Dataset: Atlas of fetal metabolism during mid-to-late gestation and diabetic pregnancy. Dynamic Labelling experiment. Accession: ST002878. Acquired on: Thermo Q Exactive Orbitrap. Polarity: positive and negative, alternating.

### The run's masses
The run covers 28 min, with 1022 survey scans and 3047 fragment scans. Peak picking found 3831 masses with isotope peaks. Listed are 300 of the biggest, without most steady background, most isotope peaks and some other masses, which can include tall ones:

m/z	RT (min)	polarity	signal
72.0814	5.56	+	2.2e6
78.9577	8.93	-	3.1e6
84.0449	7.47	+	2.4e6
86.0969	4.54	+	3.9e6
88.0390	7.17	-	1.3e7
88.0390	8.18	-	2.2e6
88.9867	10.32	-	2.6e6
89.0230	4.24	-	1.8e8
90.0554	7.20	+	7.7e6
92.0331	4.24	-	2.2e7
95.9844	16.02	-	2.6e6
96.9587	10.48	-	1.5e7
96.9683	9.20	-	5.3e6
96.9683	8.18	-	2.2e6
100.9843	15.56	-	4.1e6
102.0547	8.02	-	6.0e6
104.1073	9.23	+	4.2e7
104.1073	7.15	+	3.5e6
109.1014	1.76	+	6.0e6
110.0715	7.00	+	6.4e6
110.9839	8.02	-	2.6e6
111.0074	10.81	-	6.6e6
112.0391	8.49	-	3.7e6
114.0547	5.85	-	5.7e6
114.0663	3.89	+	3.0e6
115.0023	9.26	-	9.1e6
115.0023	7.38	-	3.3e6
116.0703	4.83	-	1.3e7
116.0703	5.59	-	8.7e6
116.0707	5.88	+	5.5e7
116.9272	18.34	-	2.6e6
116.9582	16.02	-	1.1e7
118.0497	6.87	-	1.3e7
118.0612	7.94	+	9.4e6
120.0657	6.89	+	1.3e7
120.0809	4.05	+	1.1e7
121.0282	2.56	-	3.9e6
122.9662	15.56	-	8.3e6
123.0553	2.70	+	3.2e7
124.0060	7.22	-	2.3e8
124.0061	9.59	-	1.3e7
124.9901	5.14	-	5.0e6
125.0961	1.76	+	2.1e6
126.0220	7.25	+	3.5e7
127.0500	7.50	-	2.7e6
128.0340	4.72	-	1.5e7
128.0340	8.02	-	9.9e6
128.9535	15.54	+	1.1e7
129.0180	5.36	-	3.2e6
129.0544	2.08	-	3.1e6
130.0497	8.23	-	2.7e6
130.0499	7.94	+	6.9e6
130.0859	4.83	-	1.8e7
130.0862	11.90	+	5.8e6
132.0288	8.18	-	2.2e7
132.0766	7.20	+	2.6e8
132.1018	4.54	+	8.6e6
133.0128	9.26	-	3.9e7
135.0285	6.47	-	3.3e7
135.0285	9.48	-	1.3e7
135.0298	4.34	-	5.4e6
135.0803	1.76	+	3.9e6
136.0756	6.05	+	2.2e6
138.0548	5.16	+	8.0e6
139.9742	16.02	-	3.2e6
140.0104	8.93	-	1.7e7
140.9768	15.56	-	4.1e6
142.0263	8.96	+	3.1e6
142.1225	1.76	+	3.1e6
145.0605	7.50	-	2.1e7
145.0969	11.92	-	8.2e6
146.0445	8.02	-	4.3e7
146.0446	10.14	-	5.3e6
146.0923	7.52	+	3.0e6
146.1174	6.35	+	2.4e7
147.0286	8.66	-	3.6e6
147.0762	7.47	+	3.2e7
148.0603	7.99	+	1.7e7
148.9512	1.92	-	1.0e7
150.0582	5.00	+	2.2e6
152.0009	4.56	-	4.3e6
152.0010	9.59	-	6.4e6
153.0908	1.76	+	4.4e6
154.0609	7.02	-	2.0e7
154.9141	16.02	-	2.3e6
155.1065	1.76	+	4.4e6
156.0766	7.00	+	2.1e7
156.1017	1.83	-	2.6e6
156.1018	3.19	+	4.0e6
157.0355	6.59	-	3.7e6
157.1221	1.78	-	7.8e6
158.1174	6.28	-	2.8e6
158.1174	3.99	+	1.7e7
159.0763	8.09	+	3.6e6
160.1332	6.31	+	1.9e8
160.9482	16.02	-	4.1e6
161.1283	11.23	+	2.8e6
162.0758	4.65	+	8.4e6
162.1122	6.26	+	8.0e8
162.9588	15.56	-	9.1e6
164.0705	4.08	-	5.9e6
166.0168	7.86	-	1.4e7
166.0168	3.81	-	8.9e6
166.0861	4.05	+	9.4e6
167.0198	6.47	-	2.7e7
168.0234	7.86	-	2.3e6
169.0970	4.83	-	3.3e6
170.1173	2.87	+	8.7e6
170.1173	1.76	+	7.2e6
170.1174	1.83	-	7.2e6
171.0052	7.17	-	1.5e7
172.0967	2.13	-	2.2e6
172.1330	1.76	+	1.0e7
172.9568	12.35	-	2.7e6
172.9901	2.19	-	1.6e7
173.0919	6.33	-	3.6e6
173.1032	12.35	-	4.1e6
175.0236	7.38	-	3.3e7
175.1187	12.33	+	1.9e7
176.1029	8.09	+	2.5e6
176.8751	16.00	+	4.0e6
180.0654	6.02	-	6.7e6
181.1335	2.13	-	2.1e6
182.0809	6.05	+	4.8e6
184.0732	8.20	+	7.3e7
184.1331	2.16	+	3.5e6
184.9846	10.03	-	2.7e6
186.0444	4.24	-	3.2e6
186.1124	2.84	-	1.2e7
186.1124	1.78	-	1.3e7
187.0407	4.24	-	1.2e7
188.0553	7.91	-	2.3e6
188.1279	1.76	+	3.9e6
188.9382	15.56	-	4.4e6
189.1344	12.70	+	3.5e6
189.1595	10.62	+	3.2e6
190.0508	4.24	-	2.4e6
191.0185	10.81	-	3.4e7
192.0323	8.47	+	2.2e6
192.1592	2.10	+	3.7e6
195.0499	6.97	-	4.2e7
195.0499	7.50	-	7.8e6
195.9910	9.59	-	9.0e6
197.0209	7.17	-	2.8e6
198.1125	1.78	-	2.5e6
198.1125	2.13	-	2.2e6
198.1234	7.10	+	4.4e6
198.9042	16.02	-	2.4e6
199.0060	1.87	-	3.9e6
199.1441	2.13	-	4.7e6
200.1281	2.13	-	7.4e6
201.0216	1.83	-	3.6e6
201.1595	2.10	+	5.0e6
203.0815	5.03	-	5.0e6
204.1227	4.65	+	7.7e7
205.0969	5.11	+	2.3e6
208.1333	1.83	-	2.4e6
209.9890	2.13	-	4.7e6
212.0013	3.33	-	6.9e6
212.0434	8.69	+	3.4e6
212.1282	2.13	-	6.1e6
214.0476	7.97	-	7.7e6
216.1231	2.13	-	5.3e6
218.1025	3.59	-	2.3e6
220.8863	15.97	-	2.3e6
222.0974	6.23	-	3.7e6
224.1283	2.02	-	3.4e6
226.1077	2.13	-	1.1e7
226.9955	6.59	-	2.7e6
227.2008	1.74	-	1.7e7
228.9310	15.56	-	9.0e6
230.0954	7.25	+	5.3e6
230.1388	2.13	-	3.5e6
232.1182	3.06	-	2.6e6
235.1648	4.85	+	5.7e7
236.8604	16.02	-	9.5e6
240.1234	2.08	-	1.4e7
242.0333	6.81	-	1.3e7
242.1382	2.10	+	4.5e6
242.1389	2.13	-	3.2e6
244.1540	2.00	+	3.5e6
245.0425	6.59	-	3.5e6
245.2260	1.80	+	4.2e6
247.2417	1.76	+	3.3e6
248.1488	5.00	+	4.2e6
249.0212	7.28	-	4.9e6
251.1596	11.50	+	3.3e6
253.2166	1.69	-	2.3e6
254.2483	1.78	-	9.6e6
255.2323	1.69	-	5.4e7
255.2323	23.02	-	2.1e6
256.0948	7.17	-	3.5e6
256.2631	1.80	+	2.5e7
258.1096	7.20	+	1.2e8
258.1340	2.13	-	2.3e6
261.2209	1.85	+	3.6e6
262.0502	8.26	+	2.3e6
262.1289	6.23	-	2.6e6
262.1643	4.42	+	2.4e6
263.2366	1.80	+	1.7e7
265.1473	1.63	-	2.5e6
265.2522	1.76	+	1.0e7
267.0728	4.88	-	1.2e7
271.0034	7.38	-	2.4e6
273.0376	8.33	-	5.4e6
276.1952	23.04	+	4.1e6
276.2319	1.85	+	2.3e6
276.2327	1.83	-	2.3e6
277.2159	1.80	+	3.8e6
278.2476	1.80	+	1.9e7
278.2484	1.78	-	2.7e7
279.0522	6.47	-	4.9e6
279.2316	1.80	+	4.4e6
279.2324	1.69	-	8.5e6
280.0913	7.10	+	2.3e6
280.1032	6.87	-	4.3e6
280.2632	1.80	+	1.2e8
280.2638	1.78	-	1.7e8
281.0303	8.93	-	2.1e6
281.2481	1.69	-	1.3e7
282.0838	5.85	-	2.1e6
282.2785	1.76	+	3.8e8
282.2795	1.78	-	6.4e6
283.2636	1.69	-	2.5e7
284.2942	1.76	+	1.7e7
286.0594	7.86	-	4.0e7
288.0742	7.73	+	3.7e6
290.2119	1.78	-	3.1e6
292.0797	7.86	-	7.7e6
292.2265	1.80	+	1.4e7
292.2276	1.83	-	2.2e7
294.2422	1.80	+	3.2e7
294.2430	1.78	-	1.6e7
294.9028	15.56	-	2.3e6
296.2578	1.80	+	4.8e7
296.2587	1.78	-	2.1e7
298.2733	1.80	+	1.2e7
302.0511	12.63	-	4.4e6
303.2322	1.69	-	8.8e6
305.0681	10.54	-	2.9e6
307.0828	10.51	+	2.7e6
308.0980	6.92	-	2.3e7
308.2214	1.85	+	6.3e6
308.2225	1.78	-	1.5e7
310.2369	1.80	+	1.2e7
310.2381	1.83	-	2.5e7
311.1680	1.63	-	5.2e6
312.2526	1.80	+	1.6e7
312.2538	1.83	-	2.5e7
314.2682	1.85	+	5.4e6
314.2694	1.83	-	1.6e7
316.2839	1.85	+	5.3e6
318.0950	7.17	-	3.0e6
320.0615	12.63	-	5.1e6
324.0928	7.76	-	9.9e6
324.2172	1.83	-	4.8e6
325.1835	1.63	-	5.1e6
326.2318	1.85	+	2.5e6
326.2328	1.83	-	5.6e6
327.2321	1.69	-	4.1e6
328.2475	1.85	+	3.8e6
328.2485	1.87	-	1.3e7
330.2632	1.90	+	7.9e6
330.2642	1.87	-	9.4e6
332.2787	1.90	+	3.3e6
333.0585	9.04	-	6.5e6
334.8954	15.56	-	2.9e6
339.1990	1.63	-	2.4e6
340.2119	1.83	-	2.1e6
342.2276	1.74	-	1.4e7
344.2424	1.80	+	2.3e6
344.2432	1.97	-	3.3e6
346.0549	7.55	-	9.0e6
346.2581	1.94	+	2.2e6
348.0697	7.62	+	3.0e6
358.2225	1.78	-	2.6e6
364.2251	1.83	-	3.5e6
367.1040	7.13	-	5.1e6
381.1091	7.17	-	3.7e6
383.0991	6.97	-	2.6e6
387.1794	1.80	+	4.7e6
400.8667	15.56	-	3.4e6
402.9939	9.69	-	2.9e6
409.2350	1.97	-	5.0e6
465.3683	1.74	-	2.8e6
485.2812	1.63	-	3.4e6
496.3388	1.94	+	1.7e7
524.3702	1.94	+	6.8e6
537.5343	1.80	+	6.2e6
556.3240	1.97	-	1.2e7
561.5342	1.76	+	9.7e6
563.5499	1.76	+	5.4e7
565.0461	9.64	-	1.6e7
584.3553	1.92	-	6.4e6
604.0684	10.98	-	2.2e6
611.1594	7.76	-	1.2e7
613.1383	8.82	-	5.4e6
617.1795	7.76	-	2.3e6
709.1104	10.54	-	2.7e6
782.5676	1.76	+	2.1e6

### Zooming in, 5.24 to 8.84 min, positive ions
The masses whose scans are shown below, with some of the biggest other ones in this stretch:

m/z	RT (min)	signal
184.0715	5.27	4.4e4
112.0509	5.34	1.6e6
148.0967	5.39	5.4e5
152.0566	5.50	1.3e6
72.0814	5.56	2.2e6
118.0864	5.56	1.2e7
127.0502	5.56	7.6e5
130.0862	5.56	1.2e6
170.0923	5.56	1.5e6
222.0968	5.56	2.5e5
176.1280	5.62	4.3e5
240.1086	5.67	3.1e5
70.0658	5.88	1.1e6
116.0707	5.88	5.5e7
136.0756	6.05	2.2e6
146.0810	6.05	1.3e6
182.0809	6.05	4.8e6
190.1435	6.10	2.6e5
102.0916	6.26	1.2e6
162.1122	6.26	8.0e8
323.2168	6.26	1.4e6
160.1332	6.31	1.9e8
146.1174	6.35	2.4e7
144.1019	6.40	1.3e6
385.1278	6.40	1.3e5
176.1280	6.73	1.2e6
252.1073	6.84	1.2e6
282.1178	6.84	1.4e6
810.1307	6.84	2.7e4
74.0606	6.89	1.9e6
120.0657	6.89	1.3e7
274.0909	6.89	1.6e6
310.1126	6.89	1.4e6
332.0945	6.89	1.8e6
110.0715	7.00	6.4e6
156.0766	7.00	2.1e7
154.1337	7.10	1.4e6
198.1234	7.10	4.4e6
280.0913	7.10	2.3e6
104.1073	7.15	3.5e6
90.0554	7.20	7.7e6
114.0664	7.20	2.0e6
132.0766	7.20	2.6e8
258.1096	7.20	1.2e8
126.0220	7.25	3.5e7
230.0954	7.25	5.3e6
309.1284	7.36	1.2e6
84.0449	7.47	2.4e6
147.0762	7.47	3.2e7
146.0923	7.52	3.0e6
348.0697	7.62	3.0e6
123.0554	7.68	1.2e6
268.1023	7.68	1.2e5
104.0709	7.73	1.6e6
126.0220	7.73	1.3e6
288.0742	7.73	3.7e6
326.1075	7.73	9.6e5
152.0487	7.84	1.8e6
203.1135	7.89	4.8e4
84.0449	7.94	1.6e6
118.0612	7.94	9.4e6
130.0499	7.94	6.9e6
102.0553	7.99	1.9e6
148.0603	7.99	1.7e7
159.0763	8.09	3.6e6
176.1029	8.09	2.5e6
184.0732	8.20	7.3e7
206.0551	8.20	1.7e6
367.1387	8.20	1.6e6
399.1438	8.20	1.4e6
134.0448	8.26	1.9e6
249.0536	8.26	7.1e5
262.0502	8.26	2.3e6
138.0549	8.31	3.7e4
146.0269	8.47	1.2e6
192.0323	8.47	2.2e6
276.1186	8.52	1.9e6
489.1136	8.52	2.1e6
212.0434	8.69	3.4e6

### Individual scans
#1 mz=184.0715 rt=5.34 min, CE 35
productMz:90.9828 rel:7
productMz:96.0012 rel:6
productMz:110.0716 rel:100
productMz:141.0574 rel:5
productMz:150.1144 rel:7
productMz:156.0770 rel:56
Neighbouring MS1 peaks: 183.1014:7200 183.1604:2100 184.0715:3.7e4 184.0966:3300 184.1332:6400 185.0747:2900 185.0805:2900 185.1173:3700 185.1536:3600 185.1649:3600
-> The ion is C7H10N3O3+. Confidence 0.94.
Peaks: 156.0770 C6H10N3O2+ (CO lost); 110.0716 C5H8N3+ (C2H2O3 lost)
Structure candidates for C7H9N3O3 [M+H]+, most likely first: 2-formamido-3-(1H-imidazol-5-yl)propanoic acid, O=CNC(Cc1cnc[nH]1)C(=O)O (42%); something else (58%)

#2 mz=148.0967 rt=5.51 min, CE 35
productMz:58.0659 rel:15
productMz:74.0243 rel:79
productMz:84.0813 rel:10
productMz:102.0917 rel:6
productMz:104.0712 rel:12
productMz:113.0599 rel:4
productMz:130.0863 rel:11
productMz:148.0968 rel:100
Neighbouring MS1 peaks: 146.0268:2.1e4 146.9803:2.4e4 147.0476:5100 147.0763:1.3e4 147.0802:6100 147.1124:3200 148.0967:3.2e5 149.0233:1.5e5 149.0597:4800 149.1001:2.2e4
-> Level 2: Hydroxyisoleucine | C6H13NO3 | [M+H]+ | C(N)(C(=O)O)C(C)C(C)O. Compound class: Organic acids and derivatives > Carboxylic acids and derivatives.
Peaks: 148.0968 C6H14NO3+ (precursor); 130.0863 C6H12NO2+ (H2O lost); 113.0599 C6H9O2+ (H2O + NH3 lost); 102.0917 C5H12NO+ (CH2O2 lost); 84.0813 C5H10N+ (CH2O2 + H2O lost); 74.0243 C2H4NO2+ (C4H10O lost); 58.0659 C3H8N+ (C3H6O3 lost)

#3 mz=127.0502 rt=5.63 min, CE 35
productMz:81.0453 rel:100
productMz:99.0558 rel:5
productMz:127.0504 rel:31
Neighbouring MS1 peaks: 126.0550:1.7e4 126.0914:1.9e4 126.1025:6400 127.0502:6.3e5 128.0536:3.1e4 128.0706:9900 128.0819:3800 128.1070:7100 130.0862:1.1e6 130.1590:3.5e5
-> Likely formula C5H6N2O2 ([M+H]+, ion C5H7N2O2+). Confidence 0.71.
Peaks: 127.0504 C5H7N2O2+ (precursor); 99.0558 C4H7N2O+ (CO lost); 81.0453 C4H5N2+ (CH2O2 lost)
Structure candidates for C5H6N2O2 [M+H]+, most likely first: 4-imidazoleacetic acid, O=C(O)Cc1cnc[nH]1 (11%); 1-Imidazoleacetic acid, O=C(O)Cn1ccnc1 (11%); something else (78%)

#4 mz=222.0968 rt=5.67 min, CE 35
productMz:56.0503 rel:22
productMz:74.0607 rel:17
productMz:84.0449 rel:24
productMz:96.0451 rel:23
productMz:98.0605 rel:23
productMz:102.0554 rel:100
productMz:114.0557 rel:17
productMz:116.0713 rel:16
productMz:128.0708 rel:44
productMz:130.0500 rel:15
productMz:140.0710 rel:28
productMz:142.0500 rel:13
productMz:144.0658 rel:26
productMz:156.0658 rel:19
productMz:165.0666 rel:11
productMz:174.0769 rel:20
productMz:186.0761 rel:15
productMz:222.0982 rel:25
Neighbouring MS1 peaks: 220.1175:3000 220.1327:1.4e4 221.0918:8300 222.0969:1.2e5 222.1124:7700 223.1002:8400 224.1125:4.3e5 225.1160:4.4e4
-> The ion is C8H16NO6+. Confidence 1.00.
Peaks: 222.0982 C8H16NO6+ (precursor); 186.0761 C8H12NO4+ (2 H2O lost); 174.0769 C7H12NO4+ (CH4O2 lost); 156.0658 C7H10NO3+; 144.0658 C6H10NO3+ (C2H6O3 lost); 142.0500 C6H8NO3+; 140.0710 C7H10NO2+; 130.0500 C5H8NO3+ (C3H8O3 lost); 128.0708 C6H10NO2+ (C2H6O4 lost); 116.0713 C5H10NO2+; 114.0557 C5H8NO2+; 102.0554 C4H8NO2+; 98.0605 C5H8NO+; 96.0451 C5H6NO+; 84.0449 C4H6NO+; 74.0607 C3H8NO+; 56.0503 C3H6N+

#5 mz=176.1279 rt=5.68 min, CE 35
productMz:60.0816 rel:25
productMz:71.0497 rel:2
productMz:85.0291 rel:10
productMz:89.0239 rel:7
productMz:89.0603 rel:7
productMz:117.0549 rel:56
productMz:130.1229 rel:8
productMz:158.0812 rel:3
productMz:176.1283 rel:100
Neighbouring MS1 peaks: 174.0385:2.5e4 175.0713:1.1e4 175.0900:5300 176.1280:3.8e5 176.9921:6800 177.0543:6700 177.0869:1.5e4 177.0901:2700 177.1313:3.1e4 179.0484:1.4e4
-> The ion is C8H18NO3+. Confidence 1.00.
Peaks: 176.1283 C8H18NO3+ (precursor); 130.1229 C7H16NO+ (CH2O2 lost); 117.0549 C5H9O3+ (C3H9N lost); 89.0603 C4H9O2+ (C4H9NO lost); 89.0239 C3H5O3+ (C5H13N lost); 85.0291 C4H5O2+; 60.0816 C3H10N+
Structure candidates for C8H18NO3 [M]+, most likely first: (3-carboxy-3-methoxypropyl)-trimethylazanium, COC(CC[N+](C)(C)C)C(=O)O (14%); COC(=O)C(O)CC[N+](C)(C)C (in silico) (6%); something else (80%)

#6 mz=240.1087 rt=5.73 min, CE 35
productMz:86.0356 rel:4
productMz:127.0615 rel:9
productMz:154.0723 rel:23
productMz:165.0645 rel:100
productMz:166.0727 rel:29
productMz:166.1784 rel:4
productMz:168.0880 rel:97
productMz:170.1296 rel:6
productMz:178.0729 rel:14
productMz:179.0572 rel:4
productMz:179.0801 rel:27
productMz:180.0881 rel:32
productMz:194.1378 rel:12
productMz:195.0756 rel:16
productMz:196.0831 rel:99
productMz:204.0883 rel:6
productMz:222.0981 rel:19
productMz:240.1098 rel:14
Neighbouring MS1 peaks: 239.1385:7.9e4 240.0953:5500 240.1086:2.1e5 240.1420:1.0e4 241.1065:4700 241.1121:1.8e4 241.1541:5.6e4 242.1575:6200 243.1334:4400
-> Putatively Dihydrobiopterin (C9H13N5O3, [M+H]+): CC(O)C(O)C1=Nc2c(O)nc(=N)[nH]c2NC1 Stereochemistry is not determined. (Organoheterocyclic compounds > Pteridines and derivatives).
Peaks: 240.1098 C9H14N5O3+ (precursor); 222.0981 C9H12N5O2+ (H2O lost); 196.0831 C7H10N5O2+ (C2H4O lost); 180.0881 C7H10N5O+ (C2H4O2 lost); 179.0801 C7H9N5O+•; 178.0729 C7H8N5O+ (C2H6O2 lost); 168.0880 C6H10N5O+ (C3H4O2 lost); 166.0727 C6H8N5O+ (C3H6O2 lost); 165.0645 C6H7N5O+•; 154.0723 C5H8N5O+ (C4H6O2 lost); 127.0615 C4H7N4O+

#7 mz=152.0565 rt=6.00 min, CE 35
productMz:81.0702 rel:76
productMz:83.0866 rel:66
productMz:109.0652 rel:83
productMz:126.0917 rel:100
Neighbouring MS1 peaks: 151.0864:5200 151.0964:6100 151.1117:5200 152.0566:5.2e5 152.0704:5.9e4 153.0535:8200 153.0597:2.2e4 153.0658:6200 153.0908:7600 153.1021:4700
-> The ion is C5H6N5O+. This scan alone may not settle the call. Much of the strong signal is not assigned to this ion.

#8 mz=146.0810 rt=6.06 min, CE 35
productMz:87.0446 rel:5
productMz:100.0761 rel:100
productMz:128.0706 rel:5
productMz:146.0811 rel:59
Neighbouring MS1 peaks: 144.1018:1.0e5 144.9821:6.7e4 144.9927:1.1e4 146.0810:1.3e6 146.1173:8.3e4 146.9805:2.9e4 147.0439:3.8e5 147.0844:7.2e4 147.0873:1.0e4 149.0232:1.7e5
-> Likely formula C6H11NO3 ([M+H]+, ion C6H12NO3+). Confidence 0.88. Likely class: Carboxylic acids and derivatives.
Peaks: 146.0811 C6H12NO3+ (precursor); 128.0706 C6H10NO2+ (H2O lost); 100.0761 C5H10NO+ (CH2O2 lost); 87.0446 C4H7O2+ (C2H5NO lost)

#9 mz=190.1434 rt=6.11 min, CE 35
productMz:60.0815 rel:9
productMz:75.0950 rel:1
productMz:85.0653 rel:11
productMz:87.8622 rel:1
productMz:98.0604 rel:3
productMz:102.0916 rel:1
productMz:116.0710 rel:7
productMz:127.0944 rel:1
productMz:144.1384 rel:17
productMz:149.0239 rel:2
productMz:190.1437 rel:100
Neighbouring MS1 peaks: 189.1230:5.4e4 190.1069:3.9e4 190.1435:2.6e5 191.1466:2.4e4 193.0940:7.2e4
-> The ion is C9H20NO3+. Confidence 1.00.
Peaks: 190.1437 C9H20NO3+ (precursor); 144.1384 C8H18NO+ (CH2O2 lost); 116.0710 C5H10NO2+ (C4H10O lost); 102.0916 C5H12NO+ (C4H8O2 lost); 98.0604 C5H8NO+; 85.0653 C5H9O+; 60.0815 C3H10N+

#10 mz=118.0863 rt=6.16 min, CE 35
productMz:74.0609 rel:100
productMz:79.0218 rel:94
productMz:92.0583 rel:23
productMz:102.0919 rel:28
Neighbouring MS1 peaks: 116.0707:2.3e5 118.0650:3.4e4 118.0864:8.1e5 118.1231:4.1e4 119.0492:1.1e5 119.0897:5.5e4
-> The ion is C5H12NO2+.

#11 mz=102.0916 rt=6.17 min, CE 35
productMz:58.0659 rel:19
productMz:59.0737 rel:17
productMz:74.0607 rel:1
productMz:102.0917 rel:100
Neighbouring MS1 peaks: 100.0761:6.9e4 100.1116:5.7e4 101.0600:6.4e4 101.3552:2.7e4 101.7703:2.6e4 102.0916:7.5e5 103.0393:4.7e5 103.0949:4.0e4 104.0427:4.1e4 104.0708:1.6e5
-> The ion is C5H12NO+. Confidence 0.97. Likely class: Organonitrogen compounds.
Peaks: 102.0917 C5H12NO+ (precursor); 74.0607 C3H8NO+ (C2H4 lost); 58.0659 C3H8N+ (C2H4O lost)

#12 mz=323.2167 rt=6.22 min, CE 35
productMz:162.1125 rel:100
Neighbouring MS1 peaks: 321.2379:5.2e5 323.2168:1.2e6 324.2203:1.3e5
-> The ion is C14H31N2O6+. Confidence 1.00.
Peaks: 162.1125 C7H16NO3+

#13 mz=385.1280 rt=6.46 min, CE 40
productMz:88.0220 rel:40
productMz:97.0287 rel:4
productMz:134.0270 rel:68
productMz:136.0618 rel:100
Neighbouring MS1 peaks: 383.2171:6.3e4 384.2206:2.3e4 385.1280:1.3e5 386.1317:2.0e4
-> S-adenosylhomocysteine, Nc1ncnc2c1ncn2C1OC(CSCCC(N)C(=O)O)C(O)C1O or a close isomer (C14H20N6O5S, [M+H]+). Confidence 0.99. Likely class: 5'-deoxyribonucleosides.
Peaks: 136.0618 C5H6N5+; 134.0270 C4H8NO2S+; 88.0220 C3H6NS+
Structure candidates for C14H20N6O5S [M+H]+, most likely first: S-adenosylhomocysteine, Nc1ncnc2c1ncn2C1OC(CSCCC(N)C(=O)O)C(O)C1O (46%); something else (54%)

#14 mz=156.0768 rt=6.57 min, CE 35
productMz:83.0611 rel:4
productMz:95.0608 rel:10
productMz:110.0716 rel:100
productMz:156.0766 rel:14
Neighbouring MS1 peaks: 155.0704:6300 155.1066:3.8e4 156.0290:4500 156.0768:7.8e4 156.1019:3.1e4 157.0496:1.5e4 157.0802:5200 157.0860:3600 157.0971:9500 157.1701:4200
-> Likely histidine, NC(Cc1c[nH]cn1)C(=O)O (C6H9N3O2, [M+H]+). Confidence 0.90. Likely class: Carboxylic acids and derivatives.
Peaks: 156.0766 C6H10N3O2+ (precursor); 110.0716 C5H8N3+ histidine immonium; 95.0608 C5H7N2+ (CH3NO2 lost); 83.0611 C4H7N2+ (C2H3NO2 lost)
Structure candidates for C6H9N3O2 [M+H]+, most likely first: histidine, NC(Cc1c[nH]cn1)C(=O)O (90%); something else (10%)

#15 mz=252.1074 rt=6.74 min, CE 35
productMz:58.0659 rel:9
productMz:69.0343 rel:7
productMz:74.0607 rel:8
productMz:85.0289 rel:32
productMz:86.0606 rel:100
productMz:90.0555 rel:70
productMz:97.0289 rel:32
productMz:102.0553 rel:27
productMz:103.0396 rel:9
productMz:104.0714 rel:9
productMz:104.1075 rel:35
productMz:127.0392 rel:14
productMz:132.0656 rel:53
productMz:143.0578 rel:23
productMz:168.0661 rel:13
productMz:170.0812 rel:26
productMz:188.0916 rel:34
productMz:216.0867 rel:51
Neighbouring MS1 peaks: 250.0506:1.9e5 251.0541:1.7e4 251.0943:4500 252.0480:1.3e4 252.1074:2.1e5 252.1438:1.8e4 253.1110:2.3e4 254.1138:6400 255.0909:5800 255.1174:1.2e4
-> Likely formula C9H17NO7 ([M+H]+, ion C9H18NO7+). Confidence 0.99.
Peaks: 216.0867 C9H14NO5+ (2 H2O lost); 188.0916 C8H14NO4+ (CH2O2 + H2O lost); 170.0812 C8H12NO3+; 168.0661 C8H10NO3+; 132.0656 C5H10NO3+; 127.0392 C6H7O3+; 104.1075 C5H14NO+; 104.0714 C4H10NO2+; 103.0396 C4H7O3+; 102.0553 C4H8NO2+; 97.0289 C5H5O2+; 90.0555 C3H8NO2+; 86.0606 C4H8NO+; 85.0289 C4H5O2+; 74.0607 C3H8NO+; 69.0343 C4H5O+; 58.0659 C3H8N+
Structure candidates for C9H17NO7 [M+H]+, most likely first: CC(NC(C=O)C(O)C(O)C(O)CO)C(=O)O (10%); N-(1-deoxy-fructopyranos-1-yl)-alanine betaine, CC(NCC1(O)OCC(O)C(O)C1O)C(=O)O (6%); N-(1-Deoxy-1-fructosyl)alanine, CC(NCC1(O)OC(CO)C(O)C1O)C(=O)O (5%); something else (79%)

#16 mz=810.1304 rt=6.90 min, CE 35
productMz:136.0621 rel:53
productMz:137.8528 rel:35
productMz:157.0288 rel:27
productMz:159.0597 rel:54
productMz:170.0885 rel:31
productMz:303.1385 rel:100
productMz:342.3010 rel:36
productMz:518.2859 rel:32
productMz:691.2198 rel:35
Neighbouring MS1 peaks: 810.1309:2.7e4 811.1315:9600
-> Acetyl-CoA, CC(=O)SCCNC(=O)CCNC(=O)C(O)C(C)(C)COP(=O)(O)OP(=O)(O)OCC1OC(n2cnc3c(N)ncnc32)C(O)C1OP(=O)(O)O or a close isomer (C23H38N7O17P3S, [M+H]+). Confidence 0.91. Likely class: Fatty Acyls.
Peaks: 159.0597 C6H11N2OS+; 136.0621 C5H6N5+
Structure candidates for C23H38N7O17P3S [M+H]+, most likely first: Acetyl-CoA, CC(=O)SCCNC(=O)CCNC(=O)C(O)C(C)(C)COP(=O)(O)OP(=O)(O)OCC1OC(n2cnc3c(N)ncnc32)C(O)C1OP(=O)(O)O (33%); CC(C)(COP(=O)(O)OP(=O)(O)OCC1OC(n2cnc3c(N)ncnc32)C(O)C1OP(=O)(O)O)C(O)C(=O)NCCC(=O)NCCSCC=O (8%); CC(=O)SCCNC(=O)CCNC(=O)C(O)C(C)(C)COP(=O)(O)OP(=O)(O)OCC1OC(n2cnc3c(N)ncnc32)C(OP(=O)(O)O)C1O (5%); CC(C)(COP(=O)(O)OP(=O)(O)OCC1OC(n2cnc3c(N)ncnc32)C(O)C1OP(=O)(O)O)CC(=O)NCCC(=O)NCCSCC(=O)O (in silico) (3%); something else (51%)

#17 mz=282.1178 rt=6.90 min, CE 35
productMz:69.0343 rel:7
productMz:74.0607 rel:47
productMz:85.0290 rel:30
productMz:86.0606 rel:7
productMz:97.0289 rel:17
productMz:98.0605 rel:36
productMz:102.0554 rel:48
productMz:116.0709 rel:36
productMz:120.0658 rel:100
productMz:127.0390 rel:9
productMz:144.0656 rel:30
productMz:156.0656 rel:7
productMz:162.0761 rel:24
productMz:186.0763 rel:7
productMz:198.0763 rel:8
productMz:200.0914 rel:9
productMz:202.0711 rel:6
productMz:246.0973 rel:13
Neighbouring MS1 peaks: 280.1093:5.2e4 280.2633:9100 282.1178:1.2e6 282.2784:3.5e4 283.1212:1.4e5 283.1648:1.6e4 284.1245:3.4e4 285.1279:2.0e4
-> Likely formula C10H19NO8 ([M+H]+, ion C10H20NO8+). Confidence 0.99.
Peaks: 246.0973 C10H16NO6+ (2 H2O lost); 202.0711 C8H12NO5+; 200.0914 C9H14NO4+; 198.0763 C9H12NO4+; 186.0763 C8H12NO4+; 162.0761 C6H12NO4+; 156.0656 C7H10NO3+; 144.0656 C6H10NO3+; 127.0390 C6H7O3+; 120.0658 C4H10NO3+; 116.0709 C5H10NO2+; 102.0554 C4H8NO2+; 98.0605 C5H8NO+; 97.0289 C5H5O2+; 86.0606 C4H8NO+; 85.0290 C4H5O2+; 74.0607 C3H8NO+; 69.0343 C4H5O+
Structure candidates for C10H19NO8 [M+H]+, most likely first: CC(O)C(NC1OC(CO)C(O)C(O)C1O)C(=O)O (17%); O-(alpha-mannosyl)-threonine, CC(OC1OC(CO)C(O)C(O)C1O)C(N)C(=O)O (10%); CC(O)C(NC1(CO)OC(CO)C(O)C1O)C(=O)O (5%); something else (68%)

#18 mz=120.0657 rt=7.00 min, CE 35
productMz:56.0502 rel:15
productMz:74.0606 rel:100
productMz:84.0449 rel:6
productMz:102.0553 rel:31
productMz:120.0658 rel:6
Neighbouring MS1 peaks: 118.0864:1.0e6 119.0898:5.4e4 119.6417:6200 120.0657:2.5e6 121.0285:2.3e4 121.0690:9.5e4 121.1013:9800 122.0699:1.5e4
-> Likely formula C4H9NO3 ([M+H]+, ion C4H10NO3+). Confidence 1.00. Likely class: Carboxylic acids and derivatives.
Peaks: 120.0658 C4H10NO3+ (precursor); 102.0553 C4H8NO2+ (H2O lost); 84.0449 C4H6NO+ (2 H2O lost); 74.0606 C3H8NO+ (CH2O2 lost); 56.0502 C3H6N+ (CH2O2 + H2O lost)
Structure candidates for C4H9NO3 [M+H]+, most likely first: threonine, CC(O)C(N)C(=O)O (16%); something else (84%)

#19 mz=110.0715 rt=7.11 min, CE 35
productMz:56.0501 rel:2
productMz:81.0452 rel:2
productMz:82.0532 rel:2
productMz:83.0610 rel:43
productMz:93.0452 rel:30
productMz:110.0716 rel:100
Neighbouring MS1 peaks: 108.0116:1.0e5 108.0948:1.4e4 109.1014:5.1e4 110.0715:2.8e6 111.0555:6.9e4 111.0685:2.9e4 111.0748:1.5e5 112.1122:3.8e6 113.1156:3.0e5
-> Likely formula C5H7N3 ([M+H]+, ion C5H8N3+). Confidence 0.91.
Peaks: 110.0716 C5H8N3+ (precursor); 93.0452 C5H5N2+ (NH3 lost); 83.0610 C4H7N2+ (HCN lost); 81.0452 C4H5N2+ (CH3N lost); 56.0501 C3H6N+ (C2H2N2 lost)
Structure candidates for C5H7N3 [M+H]+, most likely first: 2-(1H-imidazol-5-yl)ethenamine, NC=Cc1cnc[nH]1 (7%); 3,4-diaminopyridine, N=c1cc[nH]cc1N (4%); something else (89%)

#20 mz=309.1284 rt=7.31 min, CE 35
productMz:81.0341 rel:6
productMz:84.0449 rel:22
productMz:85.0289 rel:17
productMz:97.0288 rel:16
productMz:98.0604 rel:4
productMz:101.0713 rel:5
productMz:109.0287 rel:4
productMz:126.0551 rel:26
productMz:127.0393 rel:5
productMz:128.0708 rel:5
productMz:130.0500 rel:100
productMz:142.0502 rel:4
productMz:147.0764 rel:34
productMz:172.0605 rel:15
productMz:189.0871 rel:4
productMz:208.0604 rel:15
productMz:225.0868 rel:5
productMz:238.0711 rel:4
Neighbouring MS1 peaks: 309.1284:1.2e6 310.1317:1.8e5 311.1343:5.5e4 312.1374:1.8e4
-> Likely formula C11H20N2O8 ([M+H]+, ion C11H21N2O8+). Confidence 0.98. Likely class: Carboxylic acids and derivatives.
Peaks: 238.0711 C11H12NO5+; 225.0868 C10H13N2O4+; 208.0604 C10H10NO4+; 172.0605 C7H10NO4+; 147.0764 C5H11N2O3+; 130.0500 C5H8NO3+; 128.0708 C6H10NO2+; 127.0393 C6H7O3+; 126.0551 C6H8NO2+; 101.0713 C4H9N2O+; 98.0604 C5H8NO+; 97.0288 C5H5O2+; 85.0289 C4H5O2+; 84.0449 C4H6NO+; 81.0341 C5H5O+
Structure candidates for C11H20N2O8 [M+H]+, most likely first: NC(=O)CCC(NCC1(O)OCC(O)C(O)C1O)C(=O)O (12%); NC(=O)CCC(NCC(=O)C(O)C(O)C(O)CO)C(=O)O (10%); NC(=O)CCC(NC(C=O)C(O)C(O)C(O)CO)C(=O)O (in silico) (9%); NC(=O)CCC(NC1OC(CO)C(O)C(O)C1O)C(=O)O (5%); something else (64%)

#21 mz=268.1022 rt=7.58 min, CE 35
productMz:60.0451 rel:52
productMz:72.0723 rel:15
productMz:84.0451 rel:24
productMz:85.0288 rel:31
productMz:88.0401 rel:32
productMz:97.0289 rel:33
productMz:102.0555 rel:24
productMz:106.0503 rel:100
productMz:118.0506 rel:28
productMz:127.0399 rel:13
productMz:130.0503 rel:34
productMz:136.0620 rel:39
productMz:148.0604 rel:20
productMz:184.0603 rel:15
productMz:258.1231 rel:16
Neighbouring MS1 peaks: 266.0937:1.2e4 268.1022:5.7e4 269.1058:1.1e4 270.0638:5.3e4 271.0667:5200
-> [M+H]+ of C9H17NO8; best candidate, uncertain: O=C(O)C(CO)NC1OC(CO)C(O)C(O)C1O. Confidence 0.60.
Peaks: 184.0603 C8H10NO4+; 148.0604 C5H10NO4+; 130.0503 C5H8NO3+; 127.0399 C6H7O3+; 118.0506 C4H8NO3+; 106.0503 C3H8NO3+; 102.0555 C4H8NO2+; 97.0289 C5H5O2+; 88.0401 C3H6NO2+; 85.0288 C4H5O2+; 84.0451 C4H6NO+; 60.0451 C2H6NO+
Structure candidates for C9H17NO8 [M+H]+, most likely first: O=C(O)C(CO)NC1OC(CO)C(O)C(O)C1O (60%); O-(alpha-mannosyl)-serine, NC(COC1OC(CO)C(O)C(O)C1O)C(=O)O (6%); N-(1-Deoxy-1-fructosyl)serine, O=C(O)C(CO)NCC1(O)OC(CO)C(O)C1O (3%); something else (31%)

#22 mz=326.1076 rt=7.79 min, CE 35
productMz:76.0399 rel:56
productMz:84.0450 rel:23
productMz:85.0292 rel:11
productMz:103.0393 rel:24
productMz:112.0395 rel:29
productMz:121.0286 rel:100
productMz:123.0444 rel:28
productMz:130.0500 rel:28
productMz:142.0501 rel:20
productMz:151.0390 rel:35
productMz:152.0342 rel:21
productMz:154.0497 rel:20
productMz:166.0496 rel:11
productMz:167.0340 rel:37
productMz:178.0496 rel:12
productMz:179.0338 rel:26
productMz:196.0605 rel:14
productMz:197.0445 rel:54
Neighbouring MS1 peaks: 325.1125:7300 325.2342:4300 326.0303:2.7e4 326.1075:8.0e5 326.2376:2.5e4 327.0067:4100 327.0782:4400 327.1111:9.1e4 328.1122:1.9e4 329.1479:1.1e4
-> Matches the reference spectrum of N-Glycolylneuraminic acid. Formula C11H19NO10, ion [M+H]+, structure OC(C(O)CO)C1OC(O)(C(=O)O)CC(O)C1NC(=O)CO. Class: Organooxygen compounds.
Peaks: 197.0445 C9H9O5+; 196.0605 C9H10NO4+; 179.0338 C9H7O4+; 178.0496 C9H8NO3+; 167.0340 C8H7O4+; 166.0496 C8H8NO3+; 154.0497 C7H8NO3+; 152.0342 C7H6NO3+; 151.0390 C8H7O3+; 142.0501 C6H8NO3+; 130.0500 C5H8NO3+; 123.0444 C7H7O2+; 121.0286 C7H5O2+; 112.0395 C5H6NO2+; 103.0393 C4H7O3+; 84.0450 C4H6NO+; 76.0399 C2H6NO2+

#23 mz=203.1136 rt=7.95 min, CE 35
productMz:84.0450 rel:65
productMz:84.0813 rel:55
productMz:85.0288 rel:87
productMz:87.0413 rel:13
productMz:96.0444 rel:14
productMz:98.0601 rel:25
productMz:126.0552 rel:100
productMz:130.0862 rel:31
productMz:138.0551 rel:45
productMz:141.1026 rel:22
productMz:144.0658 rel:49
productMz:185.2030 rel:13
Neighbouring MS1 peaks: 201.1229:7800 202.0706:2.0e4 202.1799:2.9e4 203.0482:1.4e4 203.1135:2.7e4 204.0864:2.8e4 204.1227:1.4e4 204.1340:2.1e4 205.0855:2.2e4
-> Ion formula probably C7H15N4O3+. Confidence 0.70.
Peaks: 144.0658 C6H10NO3+ (CH5N3 lost); 130.0862 C6H12NO2+ (CH3N3O lost); 126.0552 C6H8NO2+ (CH7N3O lost); 98.0601 C5H8NO+; 96.0444 C5H6NO+; 85.0288 C4H5O2+; 84.0813 C5H10N+; 84.0450 C4H6NO+

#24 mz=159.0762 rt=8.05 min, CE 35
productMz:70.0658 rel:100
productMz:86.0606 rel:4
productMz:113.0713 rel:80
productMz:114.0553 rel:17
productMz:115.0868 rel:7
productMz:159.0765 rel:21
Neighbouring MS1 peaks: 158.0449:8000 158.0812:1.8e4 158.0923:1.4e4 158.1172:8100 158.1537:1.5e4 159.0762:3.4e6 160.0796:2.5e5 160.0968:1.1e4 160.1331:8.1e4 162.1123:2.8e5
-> The ion is C6H11N2O3+. Confidence 1.00. Likely class: Carboxylic acids and derivatives.
Peaks: 159.0765 C6H11N2O3+ (precursor); 115.0868 C5H11N2O+ (CO2 lost); 114.0553 C5H8NO2+ (CH3NO lost); 113.0713 C5H9N2O+ (CH2O2 lost); 70.0658 C4H8N+ (C2H3NO3 lost)

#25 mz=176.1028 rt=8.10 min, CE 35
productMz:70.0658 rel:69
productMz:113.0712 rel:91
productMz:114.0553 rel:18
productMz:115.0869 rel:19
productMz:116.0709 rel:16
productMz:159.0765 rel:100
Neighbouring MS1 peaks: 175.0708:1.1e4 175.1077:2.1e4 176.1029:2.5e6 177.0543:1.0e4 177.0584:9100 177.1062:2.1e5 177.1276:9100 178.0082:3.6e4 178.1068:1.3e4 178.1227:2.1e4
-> Citrulline, C6H13N3O3, [M+H]+, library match (level 2). SMILES NC(=O)NCCCC(N)C(=O)O A positional isomer or stereoisomer could give the same spectrum. Belongs to Carboxylic acids and derivatives.
Peaks: 159.0765 C6H11N2O3+ (NH3 lost); 116.0709 C5H10NO2+ (CH4N2O lost); 115.0869 C5H11N2O+ (CH3NO2 lost); 114.0553 C5H8NO2+ (CH6N2O lost); 113.0712 C5H9N2O+ (CH5NO2 lost); 70.0658 C4H8N+

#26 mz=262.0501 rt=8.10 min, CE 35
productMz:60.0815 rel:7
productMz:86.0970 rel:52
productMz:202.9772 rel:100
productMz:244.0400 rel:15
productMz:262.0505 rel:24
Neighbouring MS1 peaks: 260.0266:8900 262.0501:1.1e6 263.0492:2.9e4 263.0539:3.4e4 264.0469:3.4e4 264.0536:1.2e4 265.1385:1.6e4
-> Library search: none. Formula candidates: C6H17NO6PS+, score 0.46; C11H13NNaO3S+, score 0.33; C10H14Cl2N3O+, score 0.11. Losses from the precursor: H2O to 244.0400, C3H9N to 202.9772. Small ions: 60.0815 C3H10N+.

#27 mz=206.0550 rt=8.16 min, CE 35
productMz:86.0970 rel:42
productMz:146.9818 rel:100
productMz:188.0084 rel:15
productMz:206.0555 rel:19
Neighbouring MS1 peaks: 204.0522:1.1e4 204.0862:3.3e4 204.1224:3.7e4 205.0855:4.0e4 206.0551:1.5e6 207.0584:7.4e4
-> Likely Phosphocholine, C[N+](C)(C)CCOP(=O)([O-])O (C5H14NO4P, [M+Na]+). Confidence 0.88. Likely class: Organic phosphoric acids and derivatives.
Peaks: 206.0555 C5H14NNaO4P+ (precursor); 146.9818 C2H5NaO4P+ (C3H9N lost); 86.0970 C5H12N+
Structure candidates for C5H14NO4P [M+Na]+, most likely first: Phosphocholine, C[N+](C)(C)CCOP(=O)([O-])O (88%); something else (12%)

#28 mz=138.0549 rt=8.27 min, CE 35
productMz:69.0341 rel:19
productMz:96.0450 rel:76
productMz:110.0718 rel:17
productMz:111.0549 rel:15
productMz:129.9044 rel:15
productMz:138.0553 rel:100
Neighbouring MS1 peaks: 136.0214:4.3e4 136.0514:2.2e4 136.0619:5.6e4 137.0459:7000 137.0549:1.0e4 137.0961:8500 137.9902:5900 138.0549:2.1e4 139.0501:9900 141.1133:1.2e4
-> The ion is C7H8NO2+. Confidence 0.94.
Peaks: 138.0553 C7H8NO2+ (precursor); 96.0450 C5H6NO+ (C2H2O lost); 69.0341 C4H5O+ (C3H3NO lost)

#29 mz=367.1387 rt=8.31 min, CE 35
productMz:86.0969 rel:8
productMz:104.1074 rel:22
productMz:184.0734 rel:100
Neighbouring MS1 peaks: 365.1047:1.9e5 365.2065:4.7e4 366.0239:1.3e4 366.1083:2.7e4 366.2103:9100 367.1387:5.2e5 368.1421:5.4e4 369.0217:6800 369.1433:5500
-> Appears at about the same time as scan 27, and together they fit one molecule, C5H14NO4P, as [M+Na]+ there and [2M+H]+ here. That would make the ion C10H29N2O8P2+.
Peaks: 184.0734 C5H15NO4P+; 104.1074 C5H14NO+; 86.0969 C5H12N+

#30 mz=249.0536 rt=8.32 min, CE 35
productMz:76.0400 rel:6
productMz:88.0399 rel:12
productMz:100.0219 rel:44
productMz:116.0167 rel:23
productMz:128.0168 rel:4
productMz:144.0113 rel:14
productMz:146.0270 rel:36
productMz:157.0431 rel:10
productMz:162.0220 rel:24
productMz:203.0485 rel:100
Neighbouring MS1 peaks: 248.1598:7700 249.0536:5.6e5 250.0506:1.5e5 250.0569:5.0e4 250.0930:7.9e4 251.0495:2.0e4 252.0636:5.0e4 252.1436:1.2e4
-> Likely formula C8H12N2O5S ([M+H]+, ion C8H13N2O5S+). Confidence 0.99. Likely class: Carboxylic acids and derivatives.
Peaks: 203.0485 C7H11N2O3S+ (CH2O2 lost); 162.0220 C5H8NO3S+ (C3H5NO2 lost); 157.0431 C6H9N2OS+ (C2H4O4 lost); 146.0270 C5H8NO2S+; 144.0113 C5H6NO2S+; 128.0168 C5H6NOS+; 116.0167 C4H6NOS+; 100.0219 C4H6NS+; 88.0399 C3H6NO2+; 76.0400 C2H6NO2+
Structure candidates for C8H12N2O5S [M+H]+, most likely first: CC1(C(=O)O)NC(C(=O)NCC(=O)O)CS1 (in silico) (17%); O=C(O)CNC(=O)C1CSCC(C(=O)O)N1 (in silico) (3%); something else (80%)

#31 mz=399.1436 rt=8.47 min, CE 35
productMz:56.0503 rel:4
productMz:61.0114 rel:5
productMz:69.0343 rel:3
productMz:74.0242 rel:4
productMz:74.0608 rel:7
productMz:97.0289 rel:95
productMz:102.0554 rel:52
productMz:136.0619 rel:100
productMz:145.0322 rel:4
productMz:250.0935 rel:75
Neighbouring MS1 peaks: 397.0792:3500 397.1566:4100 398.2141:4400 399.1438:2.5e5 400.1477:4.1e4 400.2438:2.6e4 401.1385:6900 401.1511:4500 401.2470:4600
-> Level 2: S-adenosyl-L-methionine | C15H22N6O5S | [M+H]+ | C[S+](CCC(N)C(=O)[O-])CC1OC(n2cnc3c(N)ncnc32)C(O)C1O. (Nucleosides, nucleotides, and analogues / 5-deoxyribonucleosides).
Peaks: 250.0935 C10H12N5O3+; 145.0322 C6H9O2S+; 136.0619 C5H6N5+ protonated adenine; 102.0554 C4H8NO2+; 97.0289 C5H5O2+; 74.0608 C3H8NO+; 74.0242 C2H4NO2+; 69.0343 C4H5O+; 61.0114 C2H5S+; 56.0503 C3H6N+

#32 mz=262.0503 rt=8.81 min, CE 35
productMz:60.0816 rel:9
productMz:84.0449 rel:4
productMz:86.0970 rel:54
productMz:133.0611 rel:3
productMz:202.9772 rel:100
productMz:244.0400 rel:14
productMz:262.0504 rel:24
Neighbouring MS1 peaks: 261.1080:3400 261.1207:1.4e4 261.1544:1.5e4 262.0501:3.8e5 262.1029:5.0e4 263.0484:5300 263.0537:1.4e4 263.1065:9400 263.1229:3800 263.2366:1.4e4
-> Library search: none. Formula candidates: C6H17NO6PS+, score 0.45; C11H13NNaO3S+, score 0.09. Losses from the precursor: H2O to 244.0400, C3H9N to 202.9772. Small ions: 60.0816 C3H10N+.

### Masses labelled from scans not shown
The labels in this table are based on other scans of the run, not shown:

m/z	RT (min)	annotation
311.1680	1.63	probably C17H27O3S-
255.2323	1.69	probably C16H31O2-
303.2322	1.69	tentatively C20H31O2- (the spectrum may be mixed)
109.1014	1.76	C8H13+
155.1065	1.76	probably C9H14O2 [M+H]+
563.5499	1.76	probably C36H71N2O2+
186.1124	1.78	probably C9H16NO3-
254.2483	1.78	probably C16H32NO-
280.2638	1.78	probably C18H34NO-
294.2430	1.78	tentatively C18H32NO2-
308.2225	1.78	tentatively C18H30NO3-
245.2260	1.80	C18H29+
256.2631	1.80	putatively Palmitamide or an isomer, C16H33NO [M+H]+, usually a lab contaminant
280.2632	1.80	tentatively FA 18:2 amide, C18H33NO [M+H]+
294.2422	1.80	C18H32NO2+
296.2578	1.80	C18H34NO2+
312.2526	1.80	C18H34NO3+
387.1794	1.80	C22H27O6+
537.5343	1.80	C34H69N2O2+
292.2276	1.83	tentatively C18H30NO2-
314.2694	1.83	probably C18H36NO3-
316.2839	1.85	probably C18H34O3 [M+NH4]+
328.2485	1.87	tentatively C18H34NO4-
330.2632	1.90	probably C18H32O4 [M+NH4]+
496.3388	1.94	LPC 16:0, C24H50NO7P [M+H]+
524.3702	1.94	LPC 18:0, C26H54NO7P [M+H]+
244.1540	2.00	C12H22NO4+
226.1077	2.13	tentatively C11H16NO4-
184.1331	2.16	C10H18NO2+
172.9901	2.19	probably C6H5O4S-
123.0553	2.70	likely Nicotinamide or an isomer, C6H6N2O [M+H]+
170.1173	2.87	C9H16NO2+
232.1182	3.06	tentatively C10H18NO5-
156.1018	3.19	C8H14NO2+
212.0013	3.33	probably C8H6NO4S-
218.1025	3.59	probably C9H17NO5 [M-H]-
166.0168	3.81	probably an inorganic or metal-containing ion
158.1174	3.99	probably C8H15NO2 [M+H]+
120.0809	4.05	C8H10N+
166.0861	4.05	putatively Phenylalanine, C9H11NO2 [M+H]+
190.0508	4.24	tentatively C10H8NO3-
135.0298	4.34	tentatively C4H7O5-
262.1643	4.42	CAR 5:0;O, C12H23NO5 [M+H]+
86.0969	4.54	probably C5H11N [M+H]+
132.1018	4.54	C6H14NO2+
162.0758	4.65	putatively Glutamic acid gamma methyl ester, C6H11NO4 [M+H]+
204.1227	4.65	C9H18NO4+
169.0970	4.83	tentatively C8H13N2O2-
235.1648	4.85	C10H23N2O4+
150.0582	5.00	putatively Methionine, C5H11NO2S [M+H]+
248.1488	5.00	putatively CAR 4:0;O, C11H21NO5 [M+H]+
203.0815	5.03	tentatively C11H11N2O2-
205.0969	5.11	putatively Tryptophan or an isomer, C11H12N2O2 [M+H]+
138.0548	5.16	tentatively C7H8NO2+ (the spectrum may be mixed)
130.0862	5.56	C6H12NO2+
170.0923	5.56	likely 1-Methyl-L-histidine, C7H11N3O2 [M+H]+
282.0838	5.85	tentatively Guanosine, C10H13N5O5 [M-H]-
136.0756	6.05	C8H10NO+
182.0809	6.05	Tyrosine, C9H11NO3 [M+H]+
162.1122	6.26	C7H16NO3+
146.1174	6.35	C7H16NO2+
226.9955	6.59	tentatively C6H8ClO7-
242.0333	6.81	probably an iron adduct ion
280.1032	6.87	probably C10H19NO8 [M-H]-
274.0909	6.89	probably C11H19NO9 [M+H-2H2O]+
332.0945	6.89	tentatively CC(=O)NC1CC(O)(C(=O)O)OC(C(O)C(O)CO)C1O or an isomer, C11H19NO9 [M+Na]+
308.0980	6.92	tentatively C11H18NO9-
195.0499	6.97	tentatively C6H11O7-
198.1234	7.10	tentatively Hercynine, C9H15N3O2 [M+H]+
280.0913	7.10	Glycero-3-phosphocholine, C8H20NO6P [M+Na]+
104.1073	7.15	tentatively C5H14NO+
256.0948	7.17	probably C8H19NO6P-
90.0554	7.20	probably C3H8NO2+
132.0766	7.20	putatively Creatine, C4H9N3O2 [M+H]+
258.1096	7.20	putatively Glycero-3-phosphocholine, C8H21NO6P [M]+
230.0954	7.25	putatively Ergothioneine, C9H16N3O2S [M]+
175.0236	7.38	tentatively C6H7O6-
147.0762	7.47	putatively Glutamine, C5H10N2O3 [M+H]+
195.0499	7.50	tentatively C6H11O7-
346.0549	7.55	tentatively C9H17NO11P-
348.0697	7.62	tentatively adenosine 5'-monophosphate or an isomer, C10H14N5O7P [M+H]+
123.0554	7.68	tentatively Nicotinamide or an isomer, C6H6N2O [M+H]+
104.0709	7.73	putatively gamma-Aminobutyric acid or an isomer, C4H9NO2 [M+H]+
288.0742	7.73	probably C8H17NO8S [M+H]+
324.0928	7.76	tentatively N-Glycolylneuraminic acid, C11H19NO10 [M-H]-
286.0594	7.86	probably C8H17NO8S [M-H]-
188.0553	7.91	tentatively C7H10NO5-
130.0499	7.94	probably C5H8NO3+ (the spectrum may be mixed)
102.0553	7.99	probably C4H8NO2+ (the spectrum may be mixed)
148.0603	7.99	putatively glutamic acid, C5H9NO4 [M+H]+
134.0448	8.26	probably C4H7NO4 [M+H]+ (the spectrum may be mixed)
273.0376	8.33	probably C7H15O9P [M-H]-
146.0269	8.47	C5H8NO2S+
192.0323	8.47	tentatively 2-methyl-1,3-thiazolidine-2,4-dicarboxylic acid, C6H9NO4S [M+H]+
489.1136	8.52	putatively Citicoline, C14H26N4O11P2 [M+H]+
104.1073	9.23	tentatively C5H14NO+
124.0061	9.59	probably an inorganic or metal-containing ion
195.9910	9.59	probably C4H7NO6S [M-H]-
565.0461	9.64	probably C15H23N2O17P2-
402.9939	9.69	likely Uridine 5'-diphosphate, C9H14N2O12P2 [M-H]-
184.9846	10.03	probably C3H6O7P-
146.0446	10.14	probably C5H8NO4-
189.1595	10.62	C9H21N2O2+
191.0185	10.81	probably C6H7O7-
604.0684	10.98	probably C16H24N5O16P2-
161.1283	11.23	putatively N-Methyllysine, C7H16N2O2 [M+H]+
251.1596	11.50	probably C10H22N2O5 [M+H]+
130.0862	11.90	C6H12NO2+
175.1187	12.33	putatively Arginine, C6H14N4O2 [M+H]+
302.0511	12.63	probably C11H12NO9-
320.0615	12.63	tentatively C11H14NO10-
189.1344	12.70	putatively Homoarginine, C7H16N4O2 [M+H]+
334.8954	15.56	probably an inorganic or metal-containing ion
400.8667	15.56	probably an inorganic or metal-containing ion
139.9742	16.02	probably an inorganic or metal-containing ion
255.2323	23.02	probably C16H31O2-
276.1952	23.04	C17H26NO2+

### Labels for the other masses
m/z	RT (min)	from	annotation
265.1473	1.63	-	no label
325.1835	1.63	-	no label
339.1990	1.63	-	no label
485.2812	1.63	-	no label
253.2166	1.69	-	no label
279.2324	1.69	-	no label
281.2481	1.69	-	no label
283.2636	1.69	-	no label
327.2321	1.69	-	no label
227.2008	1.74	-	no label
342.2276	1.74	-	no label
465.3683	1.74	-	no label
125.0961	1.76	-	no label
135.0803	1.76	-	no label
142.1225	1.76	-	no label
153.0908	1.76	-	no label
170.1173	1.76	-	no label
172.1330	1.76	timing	probably [M+NH4]+ of the molecule that gives 155.1065 (C9H14O2)
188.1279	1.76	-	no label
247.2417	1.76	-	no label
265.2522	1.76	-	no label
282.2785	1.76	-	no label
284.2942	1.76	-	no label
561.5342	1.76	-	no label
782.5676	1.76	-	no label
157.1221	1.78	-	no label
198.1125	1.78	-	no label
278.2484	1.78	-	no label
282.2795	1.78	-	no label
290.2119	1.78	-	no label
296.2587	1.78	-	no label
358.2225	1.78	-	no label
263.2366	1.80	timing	probably [M+H-NH3]+ of the molecule that gives 280.2632 (tentatively FA 18:2 amide)
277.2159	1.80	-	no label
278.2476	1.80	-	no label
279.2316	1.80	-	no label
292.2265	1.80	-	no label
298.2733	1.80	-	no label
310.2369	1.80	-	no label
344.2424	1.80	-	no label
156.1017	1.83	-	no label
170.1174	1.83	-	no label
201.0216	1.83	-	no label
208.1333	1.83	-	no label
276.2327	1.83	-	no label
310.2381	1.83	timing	probably [M-H-H2O]- of the molecule that gives 328.2485 (tentatively C18H35NO4)
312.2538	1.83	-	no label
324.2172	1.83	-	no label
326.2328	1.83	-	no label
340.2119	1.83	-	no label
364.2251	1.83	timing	probably [M+Cl]- of the molecule that gives 328.2485 (tentatively C18H35NO4)
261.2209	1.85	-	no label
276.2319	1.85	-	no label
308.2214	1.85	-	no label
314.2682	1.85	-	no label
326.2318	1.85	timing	probably [2M+NH4]+ of the molecule that gives 155.1065 (C9H14O2)
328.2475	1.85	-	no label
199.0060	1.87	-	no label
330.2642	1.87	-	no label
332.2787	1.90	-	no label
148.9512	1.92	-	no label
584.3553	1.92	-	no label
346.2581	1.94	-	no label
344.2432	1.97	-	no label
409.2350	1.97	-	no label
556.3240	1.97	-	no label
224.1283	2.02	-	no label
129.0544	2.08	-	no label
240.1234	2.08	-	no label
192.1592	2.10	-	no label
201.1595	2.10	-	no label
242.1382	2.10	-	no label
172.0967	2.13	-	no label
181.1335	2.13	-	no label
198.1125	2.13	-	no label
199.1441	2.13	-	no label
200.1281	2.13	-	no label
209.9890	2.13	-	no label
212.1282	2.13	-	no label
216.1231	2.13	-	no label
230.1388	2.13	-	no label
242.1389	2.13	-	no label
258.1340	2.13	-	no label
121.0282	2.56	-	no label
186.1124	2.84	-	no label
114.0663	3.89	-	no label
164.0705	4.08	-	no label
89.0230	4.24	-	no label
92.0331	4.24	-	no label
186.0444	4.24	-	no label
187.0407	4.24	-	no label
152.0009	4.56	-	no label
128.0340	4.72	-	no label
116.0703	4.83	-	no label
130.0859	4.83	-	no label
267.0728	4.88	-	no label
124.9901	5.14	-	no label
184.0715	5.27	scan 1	C7H10N3O3+
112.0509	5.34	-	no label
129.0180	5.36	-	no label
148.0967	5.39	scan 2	putatively Hydroxyisoleucine, C6H13NO3 [M+H]+
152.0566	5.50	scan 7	probably C5H6N5O+ (the spectrum may be mixed)
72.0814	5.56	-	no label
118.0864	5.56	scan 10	probably C5H12NO2+
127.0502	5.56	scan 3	probably C5H6N2O2 [M+H]+
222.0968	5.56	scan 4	C8H16NO6+
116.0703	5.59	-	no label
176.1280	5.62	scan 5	C8H18NO3+
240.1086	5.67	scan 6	putatively Dihydrobiopterin, C9H13N5O3 [M+H]+
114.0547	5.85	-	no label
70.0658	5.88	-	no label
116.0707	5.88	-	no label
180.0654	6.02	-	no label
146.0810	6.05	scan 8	probably C6H11NO3 [M+H]+
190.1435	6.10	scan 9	C9H20NO3+
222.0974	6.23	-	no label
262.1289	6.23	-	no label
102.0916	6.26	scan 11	C5H12NO+
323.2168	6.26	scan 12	C14H31N2O6+
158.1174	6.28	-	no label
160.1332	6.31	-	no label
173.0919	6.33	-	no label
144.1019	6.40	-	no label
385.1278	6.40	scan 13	S-adenosylhomocysteine or an isomer, C14H20N6O5S [M+H]+
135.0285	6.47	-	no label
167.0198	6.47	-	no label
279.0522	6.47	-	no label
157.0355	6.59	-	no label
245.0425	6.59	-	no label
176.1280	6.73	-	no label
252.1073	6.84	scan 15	probably C9H17NO7 [M+H]+
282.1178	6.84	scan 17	probably C10H19NO8 [M+H]+
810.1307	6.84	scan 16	Acetyl-CoA or an isomer, C23H38N7O17P3S [M+H]+
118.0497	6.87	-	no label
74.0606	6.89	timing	probably an in-source fragment of the molecule that gives 120.0657 (C4H9NO3)
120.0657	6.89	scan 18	probably C4H9NO3 [M+H]+
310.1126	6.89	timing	probably [M+H]+ of the molecule that gives 332.0945 (tentatively CC(=O)NC1CC(O)(C(=O)O)OC(C(O)C(O)CO)C1O or an isomer)
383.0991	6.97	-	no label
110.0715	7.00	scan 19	probably C5H7N3 [M+H]+
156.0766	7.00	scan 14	likely histidine, C6H9N3O2 [M+H]+
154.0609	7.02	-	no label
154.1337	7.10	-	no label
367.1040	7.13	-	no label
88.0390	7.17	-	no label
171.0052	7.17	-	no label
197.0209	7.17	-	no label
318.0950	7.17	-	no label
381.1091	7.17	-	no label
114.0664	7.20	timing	probably [M+H-H2O]+ of the molecule that gives 132.0766 (putatively Creatine)
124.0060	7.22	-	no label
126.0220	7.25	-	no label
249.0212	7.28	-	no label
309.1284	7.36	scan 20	probably C11H20N2O8 [M+H]+
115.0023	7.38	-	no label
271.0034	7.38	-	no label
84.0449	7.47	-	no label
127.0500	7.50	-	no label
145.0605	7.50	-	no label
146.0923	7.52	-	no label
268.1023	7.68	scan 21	tentatively O=C(O)C(CO)NC1OC(CO)C(O)C(O)C1O, C9H17NO8 [M+H]+
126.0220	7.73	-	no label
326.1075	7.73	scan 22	putatively N-Glycolylneuraminic acid, C11H19NO10 [M+H]+
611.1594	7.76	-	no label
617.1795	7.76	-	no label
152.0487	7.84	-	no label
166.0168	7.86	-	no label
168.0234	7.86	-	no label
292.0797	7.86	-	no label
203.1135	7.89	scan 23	tentatively C7H15N4O3+
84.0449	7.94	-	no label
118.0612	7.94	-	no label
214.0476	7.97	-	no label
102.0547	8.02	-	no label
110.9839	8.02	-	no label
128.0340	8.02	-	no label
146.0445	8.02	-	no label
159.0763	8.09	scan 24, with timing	probably [M+H-NH3]+ of the molecule that gives 176.1029 (putatively Citrulline)
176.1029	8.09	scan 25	putatively Citrulline, C6H13N3O3 [M+H]+
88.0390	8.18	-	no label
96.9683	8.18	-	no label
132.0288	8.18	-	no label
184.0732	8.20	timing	probably [M+H]+ of the molecule that gives 206.0551 (likely Phosphocholine)
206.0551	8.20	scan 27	likely Phosphocholine, C5H14NO4P [M+Na]+
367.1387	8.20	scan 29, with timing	probably [2M+H]+ of the molecule that gives 206.0551 (likely Phosphocholine)
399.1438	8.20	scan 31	putatively S-adenosyl-L-methionine, C15H22N6O5S [M+H]+
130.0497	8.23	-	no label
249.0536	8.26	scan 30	probably C8H12N2O5S [M+H]+
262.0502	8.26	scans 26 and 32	no label
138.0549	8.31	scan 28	C7H8NO2+
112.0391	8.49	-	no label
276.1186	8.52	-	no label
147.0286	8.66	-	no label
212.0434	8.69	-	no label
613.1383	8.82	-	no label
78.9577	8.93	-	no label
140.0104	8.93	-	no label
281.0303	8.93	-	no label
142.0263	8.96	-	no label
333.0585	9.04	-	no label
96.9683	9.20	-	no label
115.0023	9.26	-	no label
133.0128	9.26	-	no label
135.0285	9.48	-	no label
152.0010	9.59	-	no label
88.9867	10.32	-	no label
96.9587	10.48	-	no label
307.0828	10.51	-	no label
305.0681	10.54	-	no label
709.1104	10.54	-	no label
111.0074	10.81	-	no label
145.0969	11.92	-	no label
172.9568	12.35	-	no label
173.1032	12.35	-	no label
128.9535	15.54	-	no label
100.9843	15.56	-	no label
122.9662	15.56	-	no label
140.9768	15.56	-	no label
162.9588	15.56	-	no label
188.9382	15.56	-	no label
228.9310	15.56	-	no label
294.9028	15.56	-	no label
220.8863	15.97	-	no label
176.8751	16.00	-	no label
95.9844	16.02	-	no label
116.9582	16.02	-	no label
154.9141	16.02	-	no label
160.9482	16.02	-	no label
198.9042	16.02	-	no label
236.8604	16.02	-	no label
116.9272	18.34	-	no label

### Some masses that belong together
- At 1.76 min, 3 masses probably come from one molecule, C9H14O2: 155.1065 [M+H]+, 172.1330 [M+NH4]+ and 326.2318 [2M+NH4]+.
- At 1.80 min, 2 masses probably come from one molecule, tentatively FA 18:2 amide (C18H33NO): 280.2632 [M+H]+ and 263.2366 [M+H-NH3]+.
- At 1.87 min, 3 masses probably come from one molecule, C18H35NO4: 328.2485 [M-H]-, 364.2251 [M+Cl]- and 310.2381 [M-H-H2O]-.
- At 6.89 min, 2 masses probably come from one molecule, tentatively CC(=O)NC1CC(O)(C(=O)O)OC(C(O)C(O)CO)C1O or an isomer (C11H19NO9): 332.0945 [M+Na]+ and 310.1126 [M+H]+.
- At 6.89 min, 2 masses probably come from one molecule, C4H9NO3: 120.0657 [M+H]+ and 74.0606 fragment.
- At 7.20 min, 2 masses probably come from one molecule, putatively Creatine (C4H9N3O2): 132.0766 [M+H]+ and 114.0664 [M+H-H2O]+.
- At 8.09 min, 2 masses probably come from one molecule, putatively Citrulline (C6H13N3O3): 176.1029 [M+H]+ and 159.0763 [M+H-NH3]+.
- At 8.20 min, 3 masses probably come from one molecule, likely Phosphocholine (C5H14NO4P): 206.0551 [M+Na]+, 184.0732 [M+H]+ and 367.1387 [2M+H]+.